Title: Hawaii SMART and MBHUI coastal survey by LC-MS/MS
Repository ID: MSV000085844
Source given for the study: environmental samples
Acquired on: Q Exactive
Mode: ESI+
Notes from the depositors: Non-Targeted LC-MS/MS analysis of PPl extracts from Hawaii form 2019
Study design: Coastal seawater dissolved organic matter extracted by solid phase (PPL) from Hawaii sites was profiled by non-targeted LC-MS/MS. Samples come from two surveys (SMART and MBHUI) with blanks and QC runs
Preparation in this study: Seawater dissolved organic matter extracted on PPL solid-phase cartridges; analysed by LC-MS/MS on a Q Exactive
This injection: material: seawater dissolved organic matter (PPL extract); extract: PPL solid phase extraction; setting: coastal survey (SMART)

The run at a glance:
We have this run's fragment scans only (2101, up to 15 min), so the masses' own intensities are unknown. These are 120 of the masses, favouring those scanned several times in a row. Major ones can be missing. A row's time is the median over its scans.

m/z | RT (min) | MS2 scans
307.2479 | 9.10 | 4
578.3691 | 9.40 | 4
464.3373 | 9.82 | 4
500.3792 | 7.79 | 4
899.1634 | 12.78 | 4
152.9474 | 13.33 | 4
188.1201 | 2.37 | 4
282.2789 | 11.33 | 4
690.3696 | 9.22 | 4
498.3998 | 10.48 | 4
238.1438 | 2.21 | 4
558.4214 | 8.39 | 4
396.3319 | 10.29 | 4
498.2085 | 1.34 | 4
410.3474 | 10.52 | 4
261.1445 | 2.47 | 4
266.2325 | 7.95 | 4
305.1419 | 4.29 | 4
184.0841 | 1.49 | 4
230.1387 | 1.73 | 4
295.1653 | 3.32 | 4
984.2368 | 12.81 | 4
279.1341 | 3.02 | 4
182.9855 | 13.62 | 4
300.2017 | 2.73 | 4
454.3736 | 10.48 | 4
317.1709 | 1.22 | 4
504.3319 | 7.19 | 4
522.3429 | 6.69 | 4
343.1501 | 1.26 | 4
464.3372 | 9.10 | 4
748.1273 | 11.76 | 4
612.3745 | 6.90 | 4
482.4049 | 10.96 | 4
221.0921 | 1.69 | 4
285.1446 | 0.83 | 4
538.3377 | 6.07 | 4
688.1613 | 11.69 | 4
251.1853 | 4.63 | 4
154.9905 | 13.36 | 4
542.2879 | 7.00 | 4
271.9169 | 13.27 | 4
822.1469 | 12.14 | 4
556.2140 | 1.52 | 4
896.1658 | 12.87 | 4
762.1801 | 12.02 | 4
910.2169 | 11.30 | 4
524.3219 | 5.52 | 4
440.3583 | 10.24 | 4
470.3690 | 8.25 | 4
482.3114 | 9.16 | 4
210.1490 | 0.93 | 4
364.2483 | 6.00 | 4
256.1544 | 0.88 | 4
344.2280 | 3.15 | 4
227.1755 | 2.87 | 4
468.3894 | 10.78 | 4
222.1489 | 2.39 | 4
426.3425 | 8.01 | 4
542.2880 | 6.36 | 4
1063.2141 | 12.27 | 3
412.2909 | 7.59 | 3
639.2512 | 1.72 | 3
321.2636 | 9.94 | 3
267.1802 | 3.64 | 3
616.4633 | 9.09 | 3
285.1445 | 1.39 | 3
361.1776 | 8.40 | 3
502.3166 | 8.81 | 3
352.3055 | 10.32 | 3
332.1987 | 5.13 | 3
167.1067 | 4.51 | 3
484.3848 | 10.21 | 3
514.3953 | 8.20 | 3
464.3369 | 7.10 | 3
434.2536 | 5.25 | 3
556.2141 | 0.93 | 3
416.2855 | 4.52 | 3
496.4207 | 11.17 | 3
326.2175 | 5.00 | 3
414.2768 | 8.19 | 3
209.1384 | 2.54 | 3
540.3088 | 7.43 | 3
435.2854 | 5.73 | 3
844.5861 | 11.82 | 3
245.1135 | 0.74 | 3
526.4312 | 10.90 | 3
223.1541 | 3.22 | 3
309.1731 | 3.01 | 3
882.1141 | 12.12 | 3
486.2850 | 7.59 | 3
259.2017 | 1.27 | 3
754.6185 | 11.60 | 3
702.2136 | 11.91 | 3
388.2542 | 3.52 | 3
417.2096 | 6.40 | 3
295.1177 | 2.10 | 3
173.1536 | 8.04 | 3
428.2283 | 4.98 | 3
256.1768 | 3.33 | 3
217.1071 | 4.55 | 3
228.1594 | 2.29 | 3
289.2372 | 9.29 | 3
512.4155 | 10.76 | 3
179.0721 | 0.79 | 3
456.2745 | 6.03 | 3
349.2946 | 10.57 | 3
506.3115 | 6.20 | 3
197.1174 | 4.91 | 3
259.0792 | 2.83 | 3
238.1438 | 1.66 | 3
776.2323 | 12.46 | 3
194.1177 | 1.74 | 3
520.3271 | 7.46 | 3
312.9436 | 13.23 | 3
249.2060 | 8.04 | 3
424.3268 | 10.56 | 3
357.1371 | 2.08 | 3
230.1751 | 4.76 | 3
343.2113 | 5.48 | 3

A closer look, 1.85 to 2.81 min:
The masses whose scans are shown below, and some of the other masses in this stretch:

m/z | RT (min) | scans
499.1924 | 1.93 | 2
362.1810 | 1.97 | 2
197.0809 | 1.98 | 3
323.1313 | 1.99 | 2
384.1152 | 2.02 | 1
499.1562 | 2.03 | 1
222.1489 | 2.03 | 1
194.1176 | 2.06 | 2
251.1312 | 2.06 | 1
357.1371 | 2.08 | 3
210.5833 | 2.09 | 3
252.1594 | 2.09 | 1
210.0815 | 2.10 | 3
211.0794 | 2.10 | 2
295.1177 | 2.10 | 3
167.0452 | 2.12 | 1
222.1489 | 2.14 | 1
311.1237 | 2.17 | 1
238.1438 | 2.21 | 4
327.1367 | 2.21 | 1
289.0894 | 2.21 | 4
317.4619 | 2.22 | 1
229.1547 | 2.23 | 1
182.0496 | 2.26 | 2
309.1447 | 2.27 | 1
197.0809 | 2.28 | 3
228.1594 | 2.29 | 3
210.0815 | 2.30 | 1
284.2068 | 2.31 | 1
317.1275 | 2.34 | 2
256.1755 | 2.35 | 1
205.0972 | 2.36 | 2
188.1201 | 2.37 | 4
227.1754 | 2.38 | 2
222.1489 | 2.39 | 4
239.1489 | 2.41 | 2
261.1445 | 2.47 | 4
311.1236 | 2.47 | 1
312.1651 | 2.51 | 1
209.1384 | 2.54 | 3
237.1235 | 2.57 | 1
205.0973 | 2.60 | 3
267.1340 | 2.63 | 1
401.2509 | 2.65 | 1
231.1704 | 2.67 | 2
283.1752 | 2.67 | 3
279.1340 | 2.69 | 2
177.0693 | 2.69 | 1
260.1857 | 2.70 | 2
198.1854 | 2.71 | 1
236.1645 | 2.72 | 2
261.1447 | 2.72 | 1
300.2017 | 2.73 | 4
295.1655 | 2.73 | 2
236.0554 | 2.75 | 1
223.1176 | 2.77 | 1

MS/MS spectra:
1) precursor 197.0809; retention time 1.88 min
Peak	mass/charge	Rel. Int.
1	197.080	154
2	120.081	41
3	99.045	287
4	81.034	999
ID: The ion is C10H13O4+. Estimated probability 0.99.
Annotated peaks:
  m/z 81.034 C5H5O+
  m/z 99.045 C5H7O2+ loss of C5H6O2
  m/z 197.080 C10H13O4+ (precursor)

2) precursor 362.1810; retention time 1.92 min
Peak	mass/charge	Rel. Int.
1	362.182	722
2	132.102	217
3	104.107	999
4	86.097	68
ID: Low-mass fragments fit 132.102 C6H14NO2+, 104.107 C5H14NO+, 86.097 C5H12N+. Often a marker: 104.107 (choline); isomers are possible. Formula candidates: C16H28NO8+, score 0.82.

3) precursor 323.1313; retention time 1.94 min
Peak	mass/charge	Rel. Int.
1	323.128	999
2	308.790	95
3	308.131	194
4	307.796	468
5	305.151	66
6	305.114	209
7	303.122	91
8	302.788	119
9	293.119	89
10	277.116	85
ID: No annotation.

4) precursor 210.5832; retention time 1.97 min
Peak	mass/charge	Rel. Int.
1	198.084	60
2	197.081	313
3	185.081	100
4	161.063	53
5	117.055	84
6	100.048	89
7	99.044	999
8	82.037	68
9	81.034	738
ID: Unknown.

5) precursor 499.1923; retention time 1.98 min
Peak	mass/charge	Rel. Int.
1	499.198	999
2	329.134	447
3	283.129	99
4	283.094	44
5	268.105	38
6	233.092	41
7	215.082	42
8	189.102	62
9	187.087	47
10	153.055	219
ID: Low-mass fragments fit 153.055 C8H9O3+.

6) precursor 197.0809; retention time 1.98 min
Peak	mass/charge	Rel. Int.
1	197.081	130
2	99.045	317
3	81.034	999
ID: The ion is C10H13O4+. Estimated probability 0.99.
Annotated peaks:
  m/z 81.034 C5H5O+
  m/z 99.045 C5H7O2+ loss of C5H6O2
  m/z 197.081 C10H13O4+ (precursor)

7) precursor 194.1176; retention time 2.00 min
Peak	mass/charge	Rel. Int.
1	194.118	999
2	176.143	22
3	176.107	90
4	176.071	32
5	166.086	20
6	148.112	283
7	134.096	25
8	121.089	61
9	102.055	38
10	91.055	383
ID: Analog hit: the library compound | CC(NC(Cc1ccccc1)C(=O)O)C(O)O | [M+H]+ | delta -46.0055 | -CH2O2. (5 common, 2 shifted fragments) Likely C11H15NO2, observed as [M+H]+. The link is tentative.
Annotated peaks:
  m/z 91.055 C7H7+
  m/z 102.055 C4H8NO2+ loss of C7H8
  m/z 134.096 C9H12N+ loss of C2H4O2
  m/z 148.112 C10H14N+ loss of CH2O2
  m/z 176.107 C11H14NO+ loss of H2O
  m/z 194.118 C11H16NO2+ (precursor)

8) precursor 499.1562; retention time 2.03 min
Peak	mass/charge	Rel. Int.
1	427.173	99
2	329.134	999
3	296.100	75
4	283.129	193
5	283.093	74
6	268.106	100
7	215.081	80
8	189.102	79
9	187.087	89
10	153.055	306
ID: Formula candidates: C21H27N2O12+, score 0.65. Top candidate: [M+H]+ of C21H26N2O12. If C21H27N2O12+: peaks explained: 427.173 C19H27N2O9+, 329.134 C14H21N2O7+, 283.129 C13H19N2O5+, 283.093 C12H15N2O6+, 215.081 C12H11N2O2+, 189.102 C11H13N2O+, 187.087 C11H11N2O+, 153.055 C8H9O3+.

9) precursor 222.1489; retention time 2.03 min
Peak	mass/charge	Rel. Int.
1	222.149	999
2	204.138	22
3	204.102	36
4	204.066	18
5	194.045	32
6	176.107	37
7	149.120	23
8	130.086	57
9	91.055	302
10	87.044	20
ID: The ion is C13H20NO2+. Estimated probability 1.00.
Annotated peaks:
  m/z 87.044 C4H7O2+
  m/z 91.055 C7H7+
  m/z 130.086 C6H12NO2+ loss of C7H8
  m/z 176.107 C11H14NO+ loss of C2H6O
  m/z 204.138 C13H18NO+ loss of H2O
  m/z 222.149 C13H20NO2+ (precursor)

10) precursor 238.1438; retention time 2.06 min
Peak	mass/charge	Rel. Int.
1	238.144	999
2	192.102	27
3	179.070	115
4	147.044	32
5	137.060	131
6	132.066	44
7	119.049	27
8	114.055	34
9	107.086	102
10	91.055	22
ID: The ion is C13H20NO3+. Estimated probability 0.99.
Annotated peaks:
  m/z 91.055 C7H7+
  m/z 107.086 C8H11+
  m/z 114.055 C5H8NO2+
  m/z 119.049 C8H7O+
  m/z 132.066 C5H10NO3+
  m/z 137.060 C8H9O2+
  m/z 179.070 C10H11O3+ loss of C3H9N
  m/z 192.102 C11H14NO2+ loss of C2H6O
  m/z 238.144 C13H20NO3+ (precursor)

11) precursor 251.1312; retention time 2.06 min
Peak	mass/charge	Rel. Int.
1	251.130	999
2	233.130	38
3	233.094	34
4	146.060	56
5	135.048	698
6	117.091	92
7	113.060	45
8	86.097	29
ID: Low-mass fragments fit 117.091 C6H13O2+. Formula candidates: C11H23O4S+, score 0.24.

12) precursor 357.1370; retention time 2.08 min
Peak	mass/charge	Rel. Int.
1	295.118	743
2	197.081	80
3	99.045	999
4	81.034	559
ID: Low-mass fragments fit 99.045 C5H7O2+, 81.034 C5H5O+. Formula candidates: C17H25O6S+, score 0.16.

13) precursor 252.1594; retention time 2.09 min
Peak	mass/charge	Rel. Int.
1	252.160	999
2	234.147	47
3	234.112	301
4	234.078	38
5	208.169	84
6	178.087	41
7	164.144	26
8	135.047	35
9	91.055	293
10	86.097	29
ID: Tentative composition C14H22NO3+.

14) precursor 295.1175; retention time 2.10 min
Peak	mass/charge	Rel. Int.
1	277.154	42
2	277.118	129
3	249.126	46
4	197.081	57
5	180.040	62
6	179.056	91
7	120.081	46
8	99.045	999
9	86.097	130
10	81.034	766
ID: Low-mass fragments fit 99.045 C5H7O2+, 86.097 C5H12N+, 81.034 C5H5O+.

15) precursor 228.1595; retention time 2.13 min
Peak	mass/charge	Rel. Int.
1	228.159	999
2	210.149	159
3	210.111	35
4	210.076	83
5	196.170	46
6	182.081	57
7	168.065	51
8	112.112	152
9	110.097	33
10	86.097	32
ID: The ion is C12H22NO3+. Estimated probability 0.92.
Annotated peaks:
  m/z 86.097 C5H12N+
  m/z 110.097 C7H12N+
  m/z 112.112 C7H14N+
  m/z 210.149 C12H20NO2+ loss of H2O
  m/z 228.159 C12H22NO3+ (precursor)

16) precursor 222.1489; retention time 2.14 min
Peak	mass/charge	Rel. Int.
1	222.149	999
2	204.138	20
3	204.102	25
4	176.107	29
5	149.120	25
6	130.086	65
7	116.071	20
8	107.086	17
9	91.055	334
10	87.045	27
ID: The ion is C13H20NO2+. Estimated probability 1.00.
Annotated peaks:
  m/z 87.045 C4H7O2+
  m/z 91.055 C7H7+
  m/z 107.086 C8H11+
  m/z 116.071 C5H10NO2+
  m/z 130.086 C6H12NO2+ loss of C7H8
  m/z 176.107 C11H14NO+ loss of C2H6O
  m/z 204.138 C13H18NO+ loss of H2O
  m/z 222.149 C13H20NO2+ (precursor)

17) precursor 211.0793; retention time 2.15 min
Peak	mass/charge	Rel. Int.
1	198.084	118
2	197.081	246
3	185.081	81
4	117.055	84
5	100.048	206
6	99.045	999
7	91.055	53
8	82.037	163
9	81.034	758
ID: Low-mass fragments fit 99.045 C5H7O2+, 91.055 C7H7+, 81.034 C5H5O+. Formula candidates: C11H15O2S+, score 0.29.

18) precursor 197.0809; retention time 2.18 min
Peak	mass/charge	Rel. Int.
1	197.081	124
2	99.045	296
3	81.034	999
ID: The ion is C10H13O4+. Estimated probability 0.99.
Annotated peaks:
  m/z 81.034 C5H5O+
  m/z 99.045 C5H7O2+ loss of C5H6O2
  m/z 197.081 C10H13O4+ (precursor)

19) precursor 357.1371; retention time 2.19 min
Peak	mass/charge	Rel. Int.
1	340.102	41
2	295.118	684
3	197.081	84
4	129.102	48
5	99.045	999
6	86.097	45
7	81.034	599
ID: Low-mass fragments fit 99.045 C5H7O2+, 81.034 C5H5O+. Formula candidates: C17H25O6S+, score 0.08.

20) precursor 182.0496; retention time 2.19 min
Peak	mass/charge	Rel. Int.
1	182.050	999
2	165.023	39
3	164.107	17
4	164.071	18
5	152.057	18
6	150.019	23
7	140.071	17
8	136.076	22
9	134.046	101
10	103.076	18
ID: Likely formula C6H7N5S ([M+H]+, ion C6H8N5S+).

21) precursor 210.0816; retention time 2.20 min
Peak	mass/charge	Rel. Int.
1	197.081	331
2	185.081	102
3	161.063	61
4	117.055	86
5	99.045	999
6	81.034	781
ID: Low-mass fragments fit 117.055 C5H9O3+.

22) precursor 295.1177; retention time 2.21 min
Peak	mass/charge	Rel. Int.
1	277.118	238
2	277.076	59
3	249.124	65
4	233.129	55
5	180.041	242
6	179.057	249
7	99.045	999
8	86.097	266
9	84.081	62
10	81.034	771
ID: Low-mass fragments fit 99.045 C5H7O2+, 86.097 C5H12N+, 84.081 C5H10N+, 81.034 C5H5O+. Often a marker: 86.097 (leucine or isoleucine immonium); isomers are possible.

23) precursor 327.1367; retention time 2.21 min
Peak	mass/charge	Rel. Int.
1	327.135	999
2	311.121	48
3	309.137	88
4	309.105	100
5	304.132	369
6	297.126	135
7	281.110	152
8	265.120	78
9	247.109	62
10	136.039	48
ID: Mass differences fit CH2O to 297.126.

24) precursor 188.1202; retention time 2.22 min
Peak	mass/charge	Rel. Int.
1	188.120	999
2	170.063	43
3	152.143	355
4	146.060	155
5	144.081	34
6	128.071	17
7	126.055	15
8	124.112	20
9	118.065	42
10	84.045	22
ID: Tentatively 1-(chloromethyl)-2,3,4,6,7,8,9,9a-octahydro-1H-quinolizine, ClCC1CCCN2CCCCC12 (C10H18ClN, [M+H]+). Estimated probability 0.63.
Chance of each structure for C10H18ClN [M+H]+:
  1-(chloromethyl)-2,3,4,6,7,8,9,9a-octahydro-1H-quinolizine, ClCC1CCCN2CCCCC12: 63%
  something else: 37%
Annotated peaks:
  m/z 124.112 C8H14N+ loss of C2H5Cl
  m/z 152.143 C10H18N+ loss of HCl
  m/z 188.120 C10H19ClN+ (precursor)

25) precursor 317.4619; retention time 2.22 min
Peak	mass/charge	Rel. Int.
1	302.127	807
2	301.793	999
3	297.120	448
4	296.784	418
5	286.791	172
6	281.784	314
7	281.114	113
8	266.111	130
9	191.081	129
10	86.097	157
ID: Not annotated.

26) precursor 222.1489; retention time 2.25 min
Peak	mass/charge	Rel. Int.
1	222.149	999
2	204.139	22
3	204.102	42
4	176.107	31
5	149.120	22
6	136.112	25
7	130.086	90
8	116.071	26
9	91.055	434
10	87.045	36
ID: The ion is C13H20NO2+. Estimated probability 1.00.
Annotated peaks:
  m/z 87.045 C4H7O2+
  m/z 91.055 C7H7+
  m/z 116.071 C5H10NO2+
  m/z 130.086 C6H12NO2+ loss of C7H8
  m/z 136.112 C9H14N+ loss of C4H6O2
  m/z 176.107 C11H14NO+ loss of C2H6O
  m/z 204.139 C13H18NO+ loss of H2O
  m/z 222.149 C13H20NO2+ (precursor)

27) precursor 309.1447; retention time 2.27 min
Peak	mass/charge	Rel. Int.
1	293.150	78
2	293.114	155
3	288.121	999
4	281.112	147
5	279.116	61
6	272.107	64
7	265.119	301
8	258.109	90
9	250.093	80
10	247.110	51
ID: Tentative composition C15H21N2O5+. A better scan would help confirm this. Some main peaks are unassigned, so the spectrum may be mixed.

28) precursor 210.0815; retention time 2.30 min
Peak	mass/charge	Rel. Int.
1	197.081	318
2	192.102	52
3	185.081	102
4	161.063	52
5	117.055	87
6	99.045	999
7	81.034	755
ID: Low-mass fragments fit 117.055 C5H9O3+.

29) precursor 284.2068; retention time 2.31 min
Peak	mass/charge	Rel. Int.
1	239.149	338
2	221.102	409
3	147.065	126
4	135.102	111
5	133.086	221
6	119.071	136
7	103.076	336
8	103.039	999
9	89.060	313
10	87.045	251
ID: Tentative composition C12H30NO6+. Estimated probability 0.59.
Annotated peaks:
  m/z 87.045 C4H7O2+
  m/z 89.060 C4H9O2+
  m/z 103.039 C4H7O3+
  m/z 103.076 C5H11O2+
  m/z 119.071 C5H11O3+
  m/z 133.086 C6H13O3+
  m/z 135.102 C6H15O3+
  m/z 147.065 C6H11O4+
  m/z 239.149 C10H23O6+ loss of C2H7N

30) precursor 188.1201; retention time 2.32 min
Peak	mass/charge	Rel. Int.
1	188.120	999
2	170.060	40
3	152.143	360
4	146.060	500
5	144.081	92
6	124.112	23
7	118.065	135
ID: Tentative composition C10H19ClN+.

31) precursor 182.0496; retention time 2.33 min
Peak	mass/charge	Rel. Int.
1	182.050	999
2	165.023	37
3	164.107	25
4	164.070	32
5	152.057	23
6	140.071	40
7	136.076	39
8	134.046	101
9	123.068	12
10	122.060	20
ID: Likely formula C6H7N5S ([M+H]+, ion C6H8N5S+).

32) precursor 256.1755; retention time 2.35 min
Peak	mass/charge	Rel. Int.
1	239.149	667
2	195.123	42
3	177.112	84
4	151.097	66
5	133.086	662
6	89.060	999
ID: pentaethylene glycol, OCCOCCOCCOCCOCCO; C10H22O6, [M+NH4]+. No standard was run. Estimated probability 0.91. Likely class: Organooxygen compounds.
Chance of each structure for C10H22O6 [M+NH4]+:
  pentaethylene glycol, OCCOCCOCCOCCOCCO: 91%
  something else: 9%
Annotated peaks:
  m/z 89.060 C4H9O2+ (piece *CCOCCO)
  m/z 133.086 C6H13O3+ (piece *CCOCCOCCO)
  m/z 151.097 C6H15O4+ (piece *OCCOCCOCCO)
  m/z 177.112 C8H17O4+ (piece *CCOCCOCCOCCO)
  m/z 195.123 C8H19O5+ (piece *OCCOCCOCCOCCO)
  m/z 239.149 C10H23O6+ loss of NH3

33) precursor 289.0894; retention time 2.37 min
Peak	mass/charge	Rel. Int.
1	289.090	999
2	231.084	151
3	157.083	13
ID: The ion is C10H18NaO8+. A better scan would help confirm this. Estimated probability 0.97.
Chance of each structure for C10H18O8 [M+Na]+:
  COCC1OC(OC)C(OCC(=O)O)C(O)C1O: 7%
  COCC1OC(OC)C(O)C(OCC(=O)O)C1O: 3%
  something else: 90%
Annotated peaks:
  m/z 157.083 C6H14NaO3+
  m/z 231.084 C8H16NaO6+ loss of C2H2O2
  m/z 289.090 C10H18NaO8+ (precursor)

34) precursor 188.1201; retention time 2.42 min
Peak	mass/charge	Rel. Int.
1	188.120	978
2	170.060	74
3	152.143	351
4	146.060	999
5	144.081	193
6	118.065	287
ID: Tentative composition C10H19ClN+.

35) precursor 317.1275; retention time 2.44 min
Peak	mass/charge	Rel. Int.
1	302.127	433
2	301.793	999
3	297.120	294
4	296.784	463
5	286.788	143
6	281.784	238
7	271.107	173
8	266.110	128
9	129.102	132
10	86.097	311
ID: Low-mass fragments fit 86.097 C5H12N+. Often a marker: 86.097 (leucine or isoleucine immonium); isomers are possible.

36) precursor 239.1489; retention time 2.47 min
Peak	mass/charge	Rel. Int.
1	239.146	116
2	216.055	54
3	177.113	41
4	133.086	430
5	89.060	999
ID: Appears at about the same time as scan 32, and together they fit one molecule, C10H22O6, as [M+NH4]+ there and [M+H]+ here. [M+H]+ of C10H22O6, probably pentaethylene glycol, OCCOCCOCCOCCOCCO. Estimated probability 0.83. Likely class: Organooxygen compounds.
Chance of each structure for C10H22O6 [M+H]+:
  pentaethylene glycol, OCCOCCOCCOCCOCCO: 83%
  something else: 17%
Annotated peaks:
  m/z 89.060 C4H9O2+ (piece *CCOCCO)
  m/z 133.086 C6H13O3+ (piece *CCOCCOCCO)
  m/z 177.113 C8H17O4+ (piece *CCOCCOCCOCCO)

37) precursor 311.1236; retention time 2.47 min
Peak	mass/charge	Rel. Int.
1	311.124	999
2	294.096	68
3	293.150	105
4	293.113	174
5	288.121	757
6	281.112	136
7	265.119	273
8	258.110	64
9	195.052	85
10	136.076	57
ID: Likely formula C14H18N2O6 ([M+H]+, ion C14H19N2O6+).

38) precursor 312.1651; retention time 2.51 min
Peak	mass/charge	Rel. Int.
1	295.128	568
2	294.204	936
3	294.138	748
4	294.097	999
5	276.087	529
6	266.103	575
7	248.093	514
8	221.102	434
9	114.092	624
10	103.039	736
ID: Mass differences fit C3H9NO2 to 221.102. Low-mass fragments fit 114.092 C6H12NO+, 103.039 C4H7O3+.

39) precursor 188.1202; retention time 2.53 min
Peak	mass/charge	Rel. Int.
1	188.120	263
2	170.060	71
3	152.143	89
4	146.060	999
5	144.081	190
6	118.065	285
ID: Tentative composition C10H19ClN+. Some main peaks are unassigned, so the spectrum may be mixed.

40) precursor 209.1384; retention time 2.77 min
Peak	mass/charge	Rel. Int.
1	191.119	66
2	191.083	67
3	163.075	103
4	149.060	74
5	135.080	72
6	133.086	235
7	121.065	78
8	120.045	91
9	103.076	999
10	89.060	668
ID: [M+H]+ of C9H20O5, probably COCCOCCOCCOCCO. Estimated probability 0.76. Likely class: Organooxygen compounds.
Chance of each structure for C9H20O5 [M+H]+:
  COCCOCCOCCOCCO: 76%
  something else: 24%
Annotated peaks:
  m/z 89.060 C4H9O2+
  m/z 103.076 C5H11O2+ (piece *CCOCCOC)
  m/z 121.065 C8H9O+
  m/z 133.086 C6H13O3+ loss of C3H8O2

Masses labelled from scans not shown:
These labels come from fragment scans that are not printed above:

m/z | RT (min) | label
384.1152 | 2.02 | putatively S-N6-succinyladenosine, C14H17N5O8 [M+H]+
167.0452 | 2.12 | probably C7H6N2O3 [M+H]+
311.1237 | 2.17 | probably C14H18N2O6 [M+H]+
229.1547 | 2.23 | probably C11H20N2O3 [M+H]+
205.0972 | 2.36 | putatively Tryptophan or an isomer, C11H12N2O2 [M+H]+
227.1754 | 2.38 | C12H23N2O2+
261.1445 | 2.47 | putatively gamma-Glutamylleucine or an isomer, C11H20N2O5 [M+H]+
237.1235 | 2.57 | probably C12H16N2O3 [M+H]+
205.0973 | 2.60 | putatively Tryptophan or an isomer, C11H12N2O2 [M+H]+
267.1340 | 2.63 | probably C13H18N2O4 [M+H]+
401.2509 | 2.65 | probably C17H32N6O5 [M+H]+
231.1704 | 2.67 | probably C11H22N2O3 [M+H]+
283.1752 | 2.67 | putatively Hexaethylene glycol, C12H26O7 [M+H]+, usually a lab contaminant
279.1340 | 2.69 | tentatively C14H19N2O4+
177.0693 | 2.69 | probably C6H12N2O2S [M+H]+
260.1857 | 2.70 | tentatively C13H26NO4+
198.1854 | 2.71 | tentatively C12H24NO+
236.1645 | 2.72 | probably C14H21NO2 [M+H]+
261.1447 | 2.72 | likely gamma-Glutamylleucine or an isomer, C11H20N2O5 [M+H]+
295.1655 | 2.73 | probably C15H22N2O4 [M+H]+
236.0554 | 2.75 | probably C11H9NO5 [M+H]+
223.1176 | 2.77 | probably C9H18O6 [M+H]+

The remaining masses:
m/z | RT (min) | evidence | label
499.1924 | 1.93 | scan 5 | no label
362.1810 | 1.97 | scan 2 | no label
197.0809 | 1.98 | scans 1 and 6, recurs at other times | C10H13O4+ (perhaps background, or a peak's tail)
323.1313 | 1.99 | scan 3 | no label
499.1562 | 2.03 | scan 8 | no label
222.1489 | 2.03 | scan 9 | C13H20NO2+
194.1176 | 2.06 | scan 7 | probably C11H15NO2 [M+H]+
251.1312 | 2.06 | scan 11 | no label
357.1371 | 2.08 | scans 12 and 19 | no label
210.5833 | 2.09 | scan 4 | no label
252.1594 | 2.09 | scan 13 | tentatively C14H22NO3+
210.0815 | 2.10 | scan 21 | no label
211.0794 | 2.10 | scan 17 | no label
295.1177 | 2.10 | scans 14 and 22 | no label
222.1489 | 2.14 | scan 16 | C13H20NO2+
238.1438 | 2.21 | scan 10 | C13H20NO3+
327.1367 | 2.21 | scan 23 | no label
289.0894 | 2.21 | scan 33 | probably C10H18NaO8+
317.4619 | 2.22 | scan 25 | no label
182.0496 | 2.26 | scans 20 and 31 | probably C6H7N5S [M+H]+
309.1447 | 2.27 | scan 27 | tentatively C15H21N2O5+ (the spectrum may be mixed)
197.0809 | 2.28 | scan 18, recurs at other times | C10H13O4+ (perhaps background, or a peak's tail)
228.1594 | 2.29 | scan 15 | C12H22NO3+
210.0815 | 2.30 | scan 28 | no label
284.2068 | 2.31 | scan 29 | tentatively C12H30NO6+
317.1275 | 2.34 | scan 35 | no label
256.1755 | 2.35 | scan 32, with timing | probably [M+NH4]+ of the molecule that gives 239.1489 (likely pentaethylene glycol), usually a lab contaminant
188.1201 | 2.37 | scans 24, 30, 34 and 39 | tentatively 1-(chloromethyl)-2,3,4,6,7,8,9,9a-octahydro-1H-quinolizine, C10H18ClN [M+H]+
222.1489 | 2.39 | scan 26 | C13H20NO2+
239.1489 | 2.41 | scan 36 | likely pentaethylene glycol, C10H22O6 [M+H]+, usually a lab contaminant
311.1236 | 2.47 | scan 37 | probably C14H18N2O6 [M+H]+
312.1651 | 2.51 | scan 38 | no label
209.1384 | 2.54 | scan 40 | likely COCCOCCOCCOCCO, C9H20O5 [M+H]+, usually a lab contaminant
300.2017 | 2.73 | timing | probably [M+NH4]+ of the molecule that gives 283.1752 (putatively Hexaethylene glycol), usually a lab contaminant

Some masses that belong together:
- At 2.41 min, 2 masses probably come from one molecule, likely pentaethylene glycol (C10H22O6), usually a lab contaminant: 239.1489 [M+H]+ and 256.1755 [M+NH4]+.
- At 2.67 min, 2 masses probably come from one molecule, putatively Hexaethylene glycol (C12H26O7), usually a lab contaminant: 283.1752 [M+H]+ and 300.2017 [M+NH4]+.